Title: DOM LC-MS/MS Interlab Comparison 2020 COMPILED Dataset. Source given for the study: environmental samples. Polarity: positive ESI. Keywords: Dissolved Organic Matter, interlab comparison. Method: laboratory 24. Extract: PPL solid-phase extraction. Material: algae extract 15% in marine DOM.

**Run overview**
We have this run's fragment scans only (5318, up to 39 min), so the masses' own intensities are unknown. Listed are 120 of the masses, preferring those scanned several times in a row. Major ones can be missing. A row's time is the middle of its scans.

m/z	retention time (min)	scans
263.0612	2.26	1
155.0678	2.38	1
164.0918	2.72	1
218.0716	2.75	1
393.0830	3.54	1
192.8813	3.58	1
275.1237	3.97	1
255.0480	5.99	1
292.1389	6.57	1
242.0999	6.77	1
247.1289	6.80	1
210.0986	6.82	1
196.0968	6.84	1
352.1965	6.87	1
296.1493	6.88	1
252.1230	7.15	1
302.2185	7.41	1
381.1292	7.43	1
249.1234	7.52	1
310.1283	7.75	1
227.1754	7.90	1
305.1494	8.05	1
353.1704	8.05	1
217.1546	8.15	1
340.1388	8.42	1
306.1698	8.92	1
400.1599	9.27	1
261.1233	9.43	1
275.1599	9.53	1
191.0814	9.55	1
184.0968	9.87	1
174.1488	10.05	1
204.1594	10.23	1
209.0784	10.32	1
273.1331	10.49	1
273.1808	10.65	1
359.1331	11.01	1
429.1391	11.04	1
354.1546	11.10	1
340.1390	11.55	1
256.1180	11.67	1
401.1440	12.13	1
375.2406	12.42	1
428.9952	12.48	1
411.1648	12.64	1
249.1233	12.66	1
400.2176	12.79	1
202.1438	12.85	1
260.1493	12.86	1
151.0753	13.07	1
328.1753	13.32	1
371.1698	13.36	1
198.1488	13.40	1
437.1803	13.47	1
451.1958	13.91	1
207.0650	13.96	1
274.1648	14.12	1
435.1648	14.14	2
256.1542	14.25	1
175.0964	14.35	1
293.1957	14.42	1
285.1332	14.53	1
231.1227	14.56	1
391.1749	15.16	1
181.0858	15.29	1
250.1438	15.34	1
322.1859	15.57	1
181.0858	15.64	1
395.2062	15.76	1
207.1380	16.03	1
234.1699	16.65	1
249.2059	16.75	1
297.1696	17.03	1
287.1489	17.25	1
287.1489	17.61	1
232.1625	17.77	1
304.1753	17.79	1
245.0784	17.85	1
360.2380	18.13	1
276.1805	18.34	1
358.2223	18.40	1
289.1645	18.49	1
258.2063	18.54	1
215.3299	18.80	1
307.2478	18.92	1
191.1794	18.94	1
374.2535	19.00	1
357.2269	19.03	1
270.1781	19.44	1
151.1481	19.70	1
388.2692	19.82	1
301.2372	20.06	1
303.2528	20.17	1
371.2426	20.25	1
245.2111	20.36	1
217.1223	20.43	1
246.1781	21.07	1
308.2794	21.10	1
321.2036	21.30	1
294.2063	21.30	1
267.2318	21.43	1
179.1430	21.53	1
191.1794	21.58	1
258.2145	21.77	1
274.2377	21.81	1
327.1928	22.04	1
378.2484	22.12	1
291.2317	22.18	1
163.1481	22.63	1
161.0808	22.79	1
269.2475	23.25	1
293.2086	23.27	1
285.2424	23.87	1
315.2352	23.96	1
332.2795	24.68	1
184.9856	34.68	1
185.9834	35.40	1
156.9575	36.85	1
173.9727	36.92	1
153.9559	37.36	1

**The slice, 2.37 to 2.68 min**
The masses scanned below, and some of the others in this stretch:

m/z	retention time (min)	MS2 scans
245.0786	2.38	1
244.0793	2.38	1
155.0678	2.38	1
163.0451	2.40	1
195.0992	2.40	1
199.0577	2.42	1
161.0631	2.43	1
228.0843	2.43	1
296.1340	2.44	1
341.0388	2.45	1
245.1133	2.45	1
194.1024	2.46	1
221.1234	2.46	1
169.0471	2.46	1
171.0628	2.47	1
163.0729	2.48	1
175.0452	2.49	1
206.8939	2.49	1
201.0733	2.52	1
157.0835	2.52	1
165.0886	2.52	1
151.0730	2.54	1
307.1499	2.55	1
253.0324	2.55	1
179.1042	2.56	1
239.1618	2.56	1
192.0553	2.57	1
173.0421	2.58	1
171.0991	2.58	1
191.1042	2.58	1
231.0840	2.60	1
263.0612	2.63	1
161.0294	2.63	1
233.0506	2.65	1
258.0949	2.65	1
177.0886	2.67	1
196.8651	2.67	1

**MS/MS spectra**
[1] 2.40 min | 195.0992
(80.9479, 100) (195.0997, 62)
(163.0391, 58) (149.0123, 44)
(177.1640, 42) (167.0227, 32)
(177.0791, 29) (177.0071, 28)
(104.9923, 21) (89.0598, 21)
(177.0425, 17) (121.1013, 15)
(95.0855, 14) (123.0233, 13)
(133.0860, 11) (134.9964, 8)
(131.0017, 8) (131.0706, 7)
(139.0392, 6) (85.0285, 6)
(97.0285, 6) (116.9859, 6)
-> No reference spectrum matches. No formula scored well. Low-mass fragments fit 133.0860 C6H13O3+, 131.0706 C6H11O3+, 95.0855 C7H11+, 89.0598 C4H9O2+, 85.0285 C4H5O2+. Possible markers: 89.0598 (polyethylene glycol unit).

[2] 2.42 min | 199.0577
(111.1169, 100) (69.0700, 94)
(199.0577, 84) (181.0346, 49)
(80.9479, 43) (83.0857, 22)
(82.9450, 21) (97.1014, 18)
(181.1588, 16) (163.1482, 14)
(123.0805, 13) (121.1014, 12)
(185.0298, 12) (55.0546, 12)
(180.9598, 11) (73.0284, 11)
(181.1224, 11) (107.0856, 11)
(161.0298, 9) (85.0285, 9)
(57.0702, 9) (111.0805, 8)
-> Ion formula probably C7H12NaO5+.

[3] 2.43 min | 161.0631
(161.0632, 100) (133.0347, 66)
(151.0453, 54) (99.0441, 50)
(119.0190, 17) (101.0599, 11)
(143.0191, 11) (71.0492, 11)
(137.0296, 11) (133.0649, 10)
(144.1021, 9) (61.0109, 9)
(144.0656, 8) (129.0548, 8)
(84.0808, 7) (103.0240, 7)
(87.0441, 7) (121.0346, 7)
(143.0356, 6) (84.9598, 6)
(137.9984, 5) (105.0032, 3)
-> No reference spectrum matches. No formula scored well. Low-mass fragments fit 101.0599 C5H9O2+, 99.0441 C5H7O2+, 87.0441 C4H7O2+, 84.0808 C5H10N+, 71.0492 C4H7O+.

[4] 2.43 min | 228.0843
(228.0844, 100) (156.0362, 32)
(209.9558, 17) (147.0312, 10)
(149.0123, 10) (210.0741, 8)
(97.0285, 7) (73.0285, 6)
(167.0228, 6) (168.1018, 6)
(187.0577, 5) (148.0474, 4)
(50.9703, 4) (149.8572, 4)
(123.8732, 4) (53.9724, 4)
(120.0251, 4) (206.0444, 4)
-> Ion formula probably C8H15NNaO5+. This spectrum alone may not be enough to confirm it.

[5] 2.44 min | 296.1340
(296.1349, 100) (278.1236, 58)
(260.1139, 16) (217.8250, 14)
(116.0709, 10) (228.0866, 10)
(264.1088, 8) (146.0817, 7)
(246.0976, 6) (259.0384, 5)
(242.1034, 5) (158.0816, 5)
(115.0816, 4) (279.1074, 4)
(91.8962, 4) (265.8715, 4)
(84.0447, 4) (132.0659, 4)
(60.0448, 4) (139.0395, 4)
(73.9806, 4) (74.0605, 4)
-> Ion C11H22NO8+, likely [M+H]+ of C11H21NO8; structure open. Estimated probability 0.77.
Peak formulas, by exact mass:
  60.0448 C2H6NO+
  74.0605 C3H8NO+
  84.0447 C4H6NO+
  116.0709 C5H10NO2+ loss of C6H12O6
  132.0659 C5H10NO3+ loss of C6H12O5
  139.0395 C7H7O3+
  146.0817 C6H12NO3+ loss of C5H10O5
  158.0816 C7H12NO3+ loss of C4H10O5
  228.0866 C10H14NO5+
  242.1034 C11H16NO5+ loss of 3 H2O
  246.0976 C10H16NO6+
  260.1139 C11H18NO6+ loss of 2 H2O
  264.1088 C10H18NO7+ loss of CH4O
  278.1236 C11H20NO7+ loss of H2O
  279.1074 C11H19O8+ loss of NH3
  296.1349 C11H22NO8+ (precursor)

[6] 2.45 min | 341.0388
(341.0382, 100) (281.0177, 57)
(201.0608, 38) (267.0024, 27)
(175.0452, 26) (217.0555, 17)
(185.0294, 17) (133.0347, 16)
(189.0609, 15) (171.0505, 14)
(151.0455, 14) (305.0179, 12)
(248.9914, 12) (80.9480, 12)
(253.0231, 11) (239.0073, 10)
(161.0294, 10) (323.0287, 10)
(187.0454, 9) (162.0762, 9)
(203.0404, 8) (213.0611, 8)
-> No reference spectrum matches. No formula scored well. Neutral losses: H2O to 323.0287, 2 H2O to 305.0179, C2H4O2 to 281.0177. Low-mass fragments fit 162.0762 C6H12NO4+.

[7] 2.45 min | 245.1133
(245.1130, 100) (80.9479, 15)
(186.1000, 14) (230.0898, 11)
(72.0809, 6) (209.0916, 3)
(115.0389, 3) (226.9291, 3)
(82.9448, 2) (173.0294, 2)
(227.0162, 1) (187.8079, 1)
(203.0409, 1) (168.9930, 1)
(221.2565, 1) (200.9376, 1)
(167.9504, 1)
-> Composition C10H17N2O5+; not identified further. Estimated probability 0.99. Likely class: Carboxylic acids and derivatives.
Peak formulas, by exact mass:
  72.0809 C4H10N+ loss of C6H7NO5
  115.0389 C5H7O3+ loss of C5H10N2O2
  209.0916 C10H13N2O3+ loss of 2 H2O
  230.0898 C9H14N2O5+•
  245.1130 C10H17N2O5+ (precursor)

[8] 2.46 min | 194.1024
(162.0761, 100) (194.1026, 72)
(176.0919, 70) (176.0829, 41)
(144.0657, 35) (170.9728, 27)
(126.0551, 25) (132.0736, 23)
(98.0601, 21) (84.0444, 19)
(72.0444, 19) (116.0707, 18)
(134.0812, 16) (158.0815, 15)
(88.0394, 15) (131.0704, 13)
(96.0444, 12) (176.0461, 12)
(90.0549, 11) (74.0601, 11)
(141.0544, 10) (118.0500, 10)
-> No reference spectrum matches. No formula scored well. Neutral losses: H2O to 176.0919, CH4O to 162.0761, 2 H2O to 158.0815, C2H4O2 to 134.0812. Low-mass fragments fit 162.0761 C6H12NO4+, 134.0812 C5H12NO3+, 131.0704 C6H11O3+, 118.0500 C4H8NO3+, 116.0707 C5H10NO2+, 90.0549 C3H8NO2+, 88.0394 C3H6NO2+, 74.0601 C3H8NO+, 72.0444 C3H6NO+.

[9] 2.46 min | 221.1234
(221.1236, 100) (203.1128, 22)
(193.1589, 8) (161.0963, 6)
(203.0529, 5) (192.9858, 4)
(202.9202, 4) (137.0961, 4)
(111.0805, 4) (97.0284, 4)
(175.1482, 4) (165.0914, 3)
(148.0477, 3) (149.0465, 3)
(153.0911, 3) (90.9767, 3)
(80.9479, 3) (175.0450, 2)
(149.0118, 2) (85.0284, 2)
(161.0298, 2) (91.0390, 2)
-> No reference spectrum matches. No formula scored well. Neutral losses: H2O to 203.1128.

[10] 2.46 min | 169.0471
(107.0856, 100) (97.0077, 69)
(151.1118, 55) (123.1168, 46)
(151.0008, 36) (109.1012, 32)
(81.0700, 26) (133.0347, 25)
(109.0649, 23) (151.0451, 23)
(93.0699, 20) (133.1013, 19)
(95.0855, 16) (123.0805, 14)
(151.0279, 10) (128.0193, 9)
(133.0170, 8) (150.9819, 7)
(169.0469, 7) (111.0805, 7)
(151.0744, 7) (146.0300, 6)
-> Ion formula probably C6H10NaO4+. Some main peaks are unassigned, so the spectrum may be mixed.

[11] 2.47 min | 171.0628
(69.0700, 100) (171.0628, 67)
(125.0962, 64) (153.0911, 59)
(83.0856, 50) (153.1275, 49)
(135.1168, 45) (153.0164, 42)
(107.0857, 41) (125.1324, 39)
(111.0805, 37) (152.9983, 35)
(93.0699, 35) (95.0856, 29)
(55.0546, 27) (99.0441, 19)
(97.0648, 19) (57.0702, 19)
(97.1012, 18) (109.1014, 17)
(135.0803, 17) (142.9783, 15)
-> Ion C6H12NaO4+, likely [M+Na]+ of C6H12O4; structure open.

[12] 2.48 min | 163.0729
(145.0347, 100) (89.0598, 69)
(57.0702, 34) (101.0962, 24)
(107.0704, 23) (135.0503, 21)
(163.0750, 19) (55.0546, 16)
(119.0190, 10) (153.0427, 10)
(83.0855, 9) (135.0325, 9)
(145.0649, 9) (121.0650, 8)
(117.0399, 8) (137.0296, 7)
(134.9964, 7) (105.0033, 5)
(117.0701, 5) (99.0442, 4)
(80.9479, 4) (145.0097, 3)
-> Ion formula probably C10H11O2+.

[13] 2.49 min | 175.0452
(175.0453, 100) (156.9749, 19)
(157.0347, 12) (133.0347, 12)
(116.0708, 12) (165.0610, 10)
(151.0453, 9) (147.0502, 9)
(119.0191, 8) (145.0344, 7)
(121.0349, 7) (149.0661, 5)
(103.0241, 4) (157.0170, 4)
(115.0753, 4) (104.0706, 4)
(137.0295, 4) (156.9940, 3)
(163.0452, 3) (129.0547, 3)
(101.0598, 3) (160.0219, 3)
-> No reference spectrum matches. No formula scored well. Neutral losses: H2O to 157.0347, CO to 147.0502, CH2O to 145.0344, C2H2O to 133.0347. Low-mass fragments fit 104.0706 C4H10NO2+.

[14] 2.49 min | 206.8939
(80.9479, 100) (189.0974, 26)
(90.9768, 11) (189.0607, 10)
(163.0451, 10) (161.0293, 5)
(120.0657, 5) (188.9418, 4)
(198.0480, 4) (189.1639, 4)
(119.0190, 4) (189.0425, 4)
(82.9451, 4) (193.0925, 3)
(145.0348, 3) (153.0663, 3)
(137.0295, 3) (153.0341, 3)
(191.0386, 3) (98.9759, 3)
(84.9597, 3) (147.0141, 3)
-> Probably not a sample metabolite as such: salt cluster ion, CHO2Cl2Na4+. Estimated probability 0.93.

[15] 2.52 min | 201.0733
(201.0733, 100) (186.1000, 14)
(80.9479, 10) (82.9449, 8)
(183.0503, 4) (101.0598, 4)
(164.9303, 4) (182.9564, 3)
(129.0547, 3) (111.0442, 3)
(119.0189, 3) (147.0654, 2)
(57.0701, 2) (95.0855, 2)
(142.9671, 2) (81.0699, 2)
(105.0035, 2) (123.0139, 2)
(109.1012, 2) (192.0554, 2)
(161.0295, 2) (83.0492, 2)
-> Ion formula probably C7H14NaO5+.

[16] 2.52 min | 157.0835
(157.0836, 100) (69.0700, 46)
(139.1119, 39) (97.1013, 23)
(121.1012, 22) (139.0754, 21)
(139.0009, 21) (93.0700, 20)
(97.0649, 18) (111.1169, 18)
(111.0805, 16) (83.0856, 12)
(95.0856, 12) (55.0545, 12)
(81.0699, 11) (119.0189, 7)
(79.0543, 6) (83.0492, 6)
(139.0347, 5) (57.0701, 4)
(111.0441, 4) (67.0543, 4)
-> Ion C6H14NaO3+, likely [M+Na]+ of C6H14O3; structure open.

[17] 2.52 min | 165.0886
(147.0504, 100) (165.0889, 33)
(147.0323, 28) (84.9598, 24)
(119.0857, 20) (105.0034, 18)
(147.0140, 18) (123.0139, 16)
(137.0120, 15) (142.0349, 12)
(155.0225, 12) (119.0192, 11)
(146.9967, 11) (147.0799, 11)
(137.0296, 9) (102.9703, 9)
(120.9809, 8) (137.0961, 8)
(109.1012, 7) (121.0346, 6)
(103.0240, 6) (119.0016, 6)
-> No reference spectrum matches. No formula scored well. Low-mass fragments fit 109.1012 C8H13+.

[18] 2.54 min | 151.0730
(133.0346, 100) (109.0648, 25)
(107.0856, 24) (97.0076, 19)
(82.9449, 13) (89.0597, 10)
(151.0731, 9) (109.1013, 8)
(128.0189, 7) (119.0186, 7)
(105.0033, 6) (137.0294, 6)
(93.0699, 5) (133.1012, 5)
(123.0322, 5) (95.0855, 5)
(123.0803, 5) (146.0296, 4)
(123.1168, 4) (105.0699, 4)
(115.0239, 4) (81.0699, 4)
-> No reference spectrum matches. No formula scored well. Low-mass fragments fit 109.0648 C7H9O+, 89.0597 C4H9O2+.

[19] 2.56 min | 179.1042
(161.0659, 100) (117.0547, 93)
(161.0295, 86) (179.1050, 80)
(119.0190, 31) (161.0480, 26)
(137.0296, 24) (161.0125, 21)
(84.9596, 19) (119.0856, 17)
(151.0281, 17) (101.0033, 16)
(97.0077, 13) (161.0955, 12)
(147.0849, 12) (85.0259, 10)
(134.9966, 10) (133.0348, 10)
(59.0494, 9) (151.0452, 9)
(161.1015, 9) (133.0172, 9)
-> Composition C9H16NaO2+; not identified further. Another ion of the same compound would help confirm this.

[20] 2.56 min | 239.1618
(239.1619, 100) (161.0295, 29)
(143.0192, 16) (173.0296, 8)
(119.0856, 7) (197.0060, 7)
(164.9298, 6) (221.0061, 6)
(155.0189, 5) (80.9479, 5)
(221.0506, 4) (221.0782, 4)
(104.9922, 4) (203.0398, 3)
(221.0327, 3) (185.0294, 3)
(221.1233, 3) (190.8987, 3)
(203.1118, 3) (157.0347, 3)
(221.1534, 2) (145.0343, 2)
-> Ion formula probably C12H24NaO3+. Another ion of the same compound would help confirm this.

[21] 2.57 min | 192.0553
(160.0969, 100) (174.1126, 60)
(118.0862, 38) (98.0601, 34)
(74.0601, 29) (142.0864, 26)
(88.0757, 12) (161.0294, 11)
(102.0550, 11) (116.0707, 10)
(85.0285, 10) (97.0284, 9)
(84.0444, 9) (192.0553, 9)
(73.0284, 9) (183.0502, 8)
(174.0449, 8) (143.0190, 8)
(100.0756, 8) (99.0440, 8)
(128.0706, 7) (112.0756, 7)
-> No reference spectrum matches. No formula scored well. Low-mass fragments fit 128.0706 C6H10NO2+, 118.0862 C5H12NO2+, 116.0707 C5H10NO2+, 112.0756 C6H10NO+, 102.0550 C4H8NO2+, 100.0756 C5H10NO+, 99.0440 C5H7O2+, 98.0601 C5H8NO+, 97.0284 C5H5O2+, 88.0757 C4H10NO+, 85.0285 C4H5O2+, 84.0444 C4H6NO+, 74.0601 C3H8NO+, 73.0284 C3H5O2+.

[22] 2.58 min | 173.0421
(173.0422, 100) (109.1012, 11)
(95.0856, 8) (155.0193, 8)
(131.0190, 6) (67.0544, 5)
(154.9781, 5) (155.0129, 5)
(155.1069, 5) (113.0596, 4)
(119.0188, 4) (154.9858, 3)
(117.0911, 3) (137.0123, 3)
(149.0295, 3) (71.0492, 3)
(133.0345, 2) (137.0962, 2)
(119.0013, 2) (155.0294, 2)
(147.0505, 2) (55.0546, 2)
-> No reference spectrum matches. No formula scored well. Low-mass fragments fit 71.0492 C4H7O+.

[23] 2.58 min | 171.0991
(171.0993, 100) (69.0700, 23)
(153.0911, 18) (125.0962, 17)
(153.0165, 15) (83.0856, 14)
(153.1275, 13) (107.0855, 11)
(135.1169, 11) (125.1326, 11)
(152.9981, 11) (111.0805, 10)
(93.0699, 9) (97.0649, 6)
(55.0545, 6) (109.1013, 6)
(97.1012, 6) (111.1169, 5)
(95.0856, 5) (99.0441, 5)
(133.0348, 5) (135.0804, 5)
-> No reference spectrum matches. No formula scored well. Low-mass fragments fit 99.0441 C5H7O2+, 97.0649 C6H9O+.

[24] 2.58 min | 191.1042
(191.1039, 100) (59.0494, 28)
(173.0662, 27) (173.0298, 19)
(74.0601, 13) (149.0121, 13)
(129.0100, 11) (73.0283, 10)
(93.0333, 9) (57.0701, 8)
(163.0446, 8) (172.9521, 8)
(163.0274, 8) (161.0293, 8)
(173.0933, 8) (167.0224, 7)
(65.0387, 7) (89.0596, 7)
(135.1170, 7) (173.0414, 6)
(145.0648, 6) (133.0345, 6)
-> Ion formula probably C10H16NaO2+.

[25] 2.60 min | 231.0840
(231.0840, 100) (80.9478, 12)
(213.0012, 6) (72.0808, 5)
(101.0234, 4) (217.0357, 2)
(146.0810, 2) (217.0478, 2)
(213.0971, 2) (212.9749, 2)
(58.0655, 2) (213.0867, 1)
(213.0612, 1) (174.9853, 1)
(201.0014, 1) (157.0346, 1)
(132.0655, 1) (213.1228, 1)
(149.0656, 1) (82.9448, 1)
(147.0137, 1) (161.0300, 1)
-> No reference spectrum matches. No formula scored well. Low-mass fragments fit 72.0808 C4H10N+, 58.0655 C3H8N+.

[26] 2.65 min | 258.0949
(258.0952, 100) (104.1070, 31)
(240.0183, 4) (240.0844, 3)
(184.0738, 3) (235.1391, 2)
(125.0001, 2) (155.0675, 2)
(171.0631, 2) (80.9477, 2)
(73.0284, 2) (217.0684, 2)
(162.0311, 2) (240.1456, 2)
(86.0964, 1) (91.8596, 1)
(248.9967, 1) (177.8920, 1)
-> Composition C9H17NNaO6+; not identified further. Another ion of the same compound would help confirm this. Estimated probability 0.92.
Peak formulas, by exact mass:
  73.0284 C3H5O2+ loss of C6H12NNaO4
  86.0964 C5H12N+ loss of C4H5NaO6
  104.1070 C5H14NO+ loss of C4H3NaO5
  155.0675 C6H12NaO3+ loss of C3H5NO3
  171.0631 C6H12NaO4+ loss of C3H5NO2
  217.0684 C7H14NaO6+ loss of C2H3N
  240.0844 C9H15NNaO5+ loss of H2O
  258.0952 C9H17NNaO6+ (precursor)

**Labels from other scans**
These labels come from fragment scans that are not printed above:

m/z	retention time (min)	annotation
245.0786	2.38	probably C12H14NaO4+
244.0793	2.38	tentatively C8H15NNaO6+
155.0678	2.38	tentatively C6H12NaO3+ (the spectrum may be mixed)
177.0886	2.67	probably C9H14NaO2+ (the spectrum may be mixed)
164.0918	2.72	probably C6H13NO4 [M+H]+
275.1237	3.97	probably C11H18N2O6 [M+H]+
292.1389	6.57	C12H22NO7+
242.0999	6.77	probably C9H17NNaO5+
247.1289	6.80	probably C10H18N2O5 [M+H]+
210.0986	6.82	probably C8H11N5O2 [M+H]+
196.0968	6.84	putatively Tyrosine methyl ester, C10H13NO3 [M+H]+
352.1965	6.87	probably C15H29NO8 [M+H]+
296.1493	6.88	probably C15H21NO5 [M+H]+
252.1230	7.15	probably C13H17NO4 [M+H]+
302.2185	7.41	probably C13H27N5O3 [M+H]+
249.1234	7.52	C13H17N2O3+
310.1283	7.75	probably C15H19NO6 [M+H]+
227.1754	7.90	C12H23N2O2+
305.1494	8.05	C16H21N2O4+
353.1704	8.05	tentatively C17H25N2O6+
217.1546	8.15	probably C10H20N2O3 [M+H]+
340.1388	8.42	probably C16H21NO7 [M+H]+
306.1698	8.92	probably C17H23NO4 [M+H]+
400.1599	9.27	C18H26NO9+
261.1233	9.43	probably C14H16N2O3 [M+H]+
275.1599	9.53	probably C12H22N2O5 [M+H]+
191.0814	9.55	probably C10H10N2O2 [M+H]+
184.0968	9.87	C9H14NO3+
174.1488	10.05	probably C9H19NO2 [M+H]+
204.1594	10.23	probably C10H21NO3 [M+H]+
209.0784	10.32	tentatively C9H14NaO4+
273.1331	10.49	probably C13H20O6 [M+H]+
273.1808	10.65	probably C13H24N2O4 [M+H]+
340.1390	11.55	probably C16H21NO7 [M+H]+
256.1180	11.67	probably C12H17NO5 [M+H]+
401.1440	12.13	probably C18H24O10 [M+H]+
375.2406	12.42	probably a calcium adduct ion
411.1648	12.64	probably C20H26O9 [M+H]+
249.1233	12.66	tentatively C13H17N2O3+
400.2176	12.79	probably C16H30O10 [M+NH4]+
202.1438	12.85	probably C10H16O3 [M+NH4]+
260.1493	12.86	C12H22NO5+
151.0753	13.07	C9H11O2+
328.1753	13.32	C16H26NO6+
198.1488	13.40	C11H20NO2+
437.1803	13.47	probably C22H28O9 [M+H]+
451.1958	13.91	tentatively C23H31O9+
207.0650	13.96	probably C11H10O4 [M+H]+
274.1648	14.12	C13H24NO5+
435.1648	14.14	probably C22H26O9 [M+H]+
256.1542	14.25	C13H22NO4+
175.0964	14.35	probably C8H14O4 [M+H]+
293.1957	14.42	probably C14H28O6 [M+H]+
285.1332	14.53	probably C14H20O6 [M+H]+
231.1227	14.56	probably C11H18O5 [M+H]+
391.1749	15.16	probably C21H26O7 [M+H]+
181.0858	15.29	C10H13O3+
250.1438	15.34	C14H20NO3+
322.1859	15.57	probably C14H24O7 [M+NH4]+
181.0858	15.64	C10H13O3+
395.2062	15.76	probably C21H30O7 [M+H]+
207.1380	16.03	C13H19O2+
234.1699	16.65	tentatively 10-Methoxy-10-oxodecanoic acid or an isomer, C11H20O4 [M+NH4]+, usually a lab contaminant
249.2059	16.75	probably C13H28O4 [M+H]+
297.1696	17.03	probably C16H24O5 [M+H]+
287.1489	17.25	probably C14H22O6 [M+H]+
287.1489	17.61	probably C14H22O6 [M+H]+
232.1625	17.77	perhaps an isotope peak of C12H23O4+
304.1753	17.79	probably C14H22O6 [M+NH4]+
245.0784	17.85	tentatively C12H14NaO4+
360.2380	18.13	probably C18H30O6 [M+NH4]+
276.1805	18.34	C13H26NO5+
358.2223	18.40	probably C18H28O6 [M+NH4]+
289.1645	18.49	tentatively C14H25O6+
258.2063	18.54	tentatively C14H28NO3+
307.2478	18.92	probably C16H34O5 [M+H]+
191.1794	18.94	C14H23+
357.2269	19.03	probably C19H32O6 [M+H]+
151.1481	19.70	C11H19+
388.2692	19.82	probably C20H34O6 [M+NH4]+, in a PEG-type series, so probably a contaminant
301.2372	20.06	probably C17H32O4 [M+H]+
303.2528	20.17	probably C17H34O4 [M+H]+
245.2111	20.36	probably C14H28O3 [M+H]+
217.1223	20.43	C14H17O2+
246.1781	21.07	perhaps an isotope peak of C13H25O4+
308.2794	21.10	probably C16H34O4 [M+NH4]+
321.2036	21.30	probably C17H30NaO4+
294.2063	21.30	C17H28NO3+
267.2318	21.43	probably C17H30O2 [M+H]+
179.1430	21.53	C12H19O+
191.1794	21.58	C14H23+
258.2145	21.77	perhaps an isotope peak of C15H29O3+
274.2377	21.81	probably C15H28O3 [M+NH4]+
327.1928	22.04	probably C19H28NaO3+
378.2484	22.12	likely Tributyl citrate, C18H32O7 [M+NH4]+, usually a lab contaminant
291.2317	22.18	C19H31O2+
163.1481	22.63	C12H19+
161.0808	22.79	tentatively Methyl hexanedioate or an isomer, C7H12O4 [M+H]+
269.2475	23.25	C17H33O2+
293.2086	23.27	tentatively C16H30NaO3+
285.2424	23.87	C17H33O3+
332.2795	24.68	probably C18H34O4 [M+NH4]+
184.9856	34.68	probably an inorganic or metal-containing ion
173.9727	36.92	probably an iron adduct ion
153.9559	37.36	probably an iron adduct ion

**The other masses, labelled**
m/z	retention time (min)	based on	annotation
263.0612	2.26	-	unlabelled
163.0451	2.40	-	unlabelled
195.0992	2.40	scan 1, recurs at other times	unlabelled (perhaps background, or a peak's tail)
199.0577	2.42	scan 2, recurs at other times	tentatively C7H12NaO5+ (perhaps background, or a peak's tail)
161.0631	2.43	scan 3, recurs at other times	unlabelled (perhaps background, or a peak's tail)
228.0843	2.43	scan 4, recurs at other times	tentatively C8H15NNaO5+ (perhaps background, or a peak's tail)
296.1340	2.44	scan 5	probably C11H21NO8 [M+H]+
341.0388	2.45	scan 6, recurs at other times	unlabelled (perhaps background, or a peak's tail)
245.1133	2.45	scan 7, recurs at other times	C10H17N2O5+ (perhaps background, or a peak's tail)
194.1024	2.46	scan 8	unlabelled
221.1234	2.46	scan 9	unlabelled
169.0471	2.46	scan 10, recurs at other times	tentatively C6H10NaO4+ (the spectrum may be mixed) (perhaps background, or a peak's tail)
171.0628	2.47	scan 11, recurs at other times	probably C6H12O4 [M+Na]+ (perhaps background, or a peak's tail)
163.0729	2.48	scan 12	tentatively C10H11O2+
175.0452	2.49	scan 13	unlabelled
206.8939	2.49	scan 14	probably a salt cluster ion
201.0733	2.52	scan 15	tentatively C7H14NaO5+
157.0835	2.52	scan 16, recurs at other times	probably C6H14O3 [M+Na]+ (perhaps background, or a peak's tail)
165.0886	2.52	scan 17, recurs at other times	unlabelled (perhaps background, or a peak's tail)
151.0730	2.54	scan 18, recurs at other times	unlabelled (perhaps background, or a peak's tail)
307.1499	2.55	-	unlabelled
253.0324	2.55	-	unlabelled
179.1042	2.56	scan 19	probably C9H16NaO2+
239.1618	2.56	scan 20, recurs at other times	tentatively C12H24NaO3+ (perhaps background, or a peak's tail)
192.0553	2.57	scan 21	unlabelled
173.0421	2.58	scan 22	unlabelled
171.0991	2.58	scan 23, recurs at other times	unlabelled (perhaps background, or a peak's tail)
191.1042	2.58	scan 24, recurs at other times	tentatively C10H16NaO2+ (perhaps background, or a peak's tail)
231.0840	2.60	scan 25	unlabelled
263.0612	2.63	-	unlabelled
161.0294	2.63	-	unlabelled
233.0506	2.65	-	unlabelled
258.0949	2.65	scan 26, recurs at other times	probably C9H17NNaO6+ (perhaps background, or a peak's tail)
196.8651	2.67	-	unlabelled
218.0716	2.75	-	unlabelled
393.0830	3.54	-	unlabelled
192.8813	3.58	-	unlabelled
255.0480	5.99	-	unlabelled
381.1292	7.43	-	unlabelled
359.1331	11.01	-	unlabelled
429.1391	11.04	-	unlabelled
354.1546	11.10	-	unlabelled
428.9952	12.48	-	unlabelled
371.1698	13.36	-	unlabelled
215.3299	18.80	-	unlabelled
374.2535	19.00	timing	probably [M+NH4]+ of the molecule that gives 357.2269 (C19H32O6)
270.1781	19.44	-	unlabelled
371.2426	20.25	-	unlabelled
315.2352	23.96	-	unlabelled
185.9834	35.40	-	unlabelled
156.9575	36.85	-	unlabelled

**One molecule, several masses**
- At 19.03 min, 2 masses probably come from one molecule, C19H32O6: 357.2269 [M+H]+ and 374.2535 [M+NH4]+.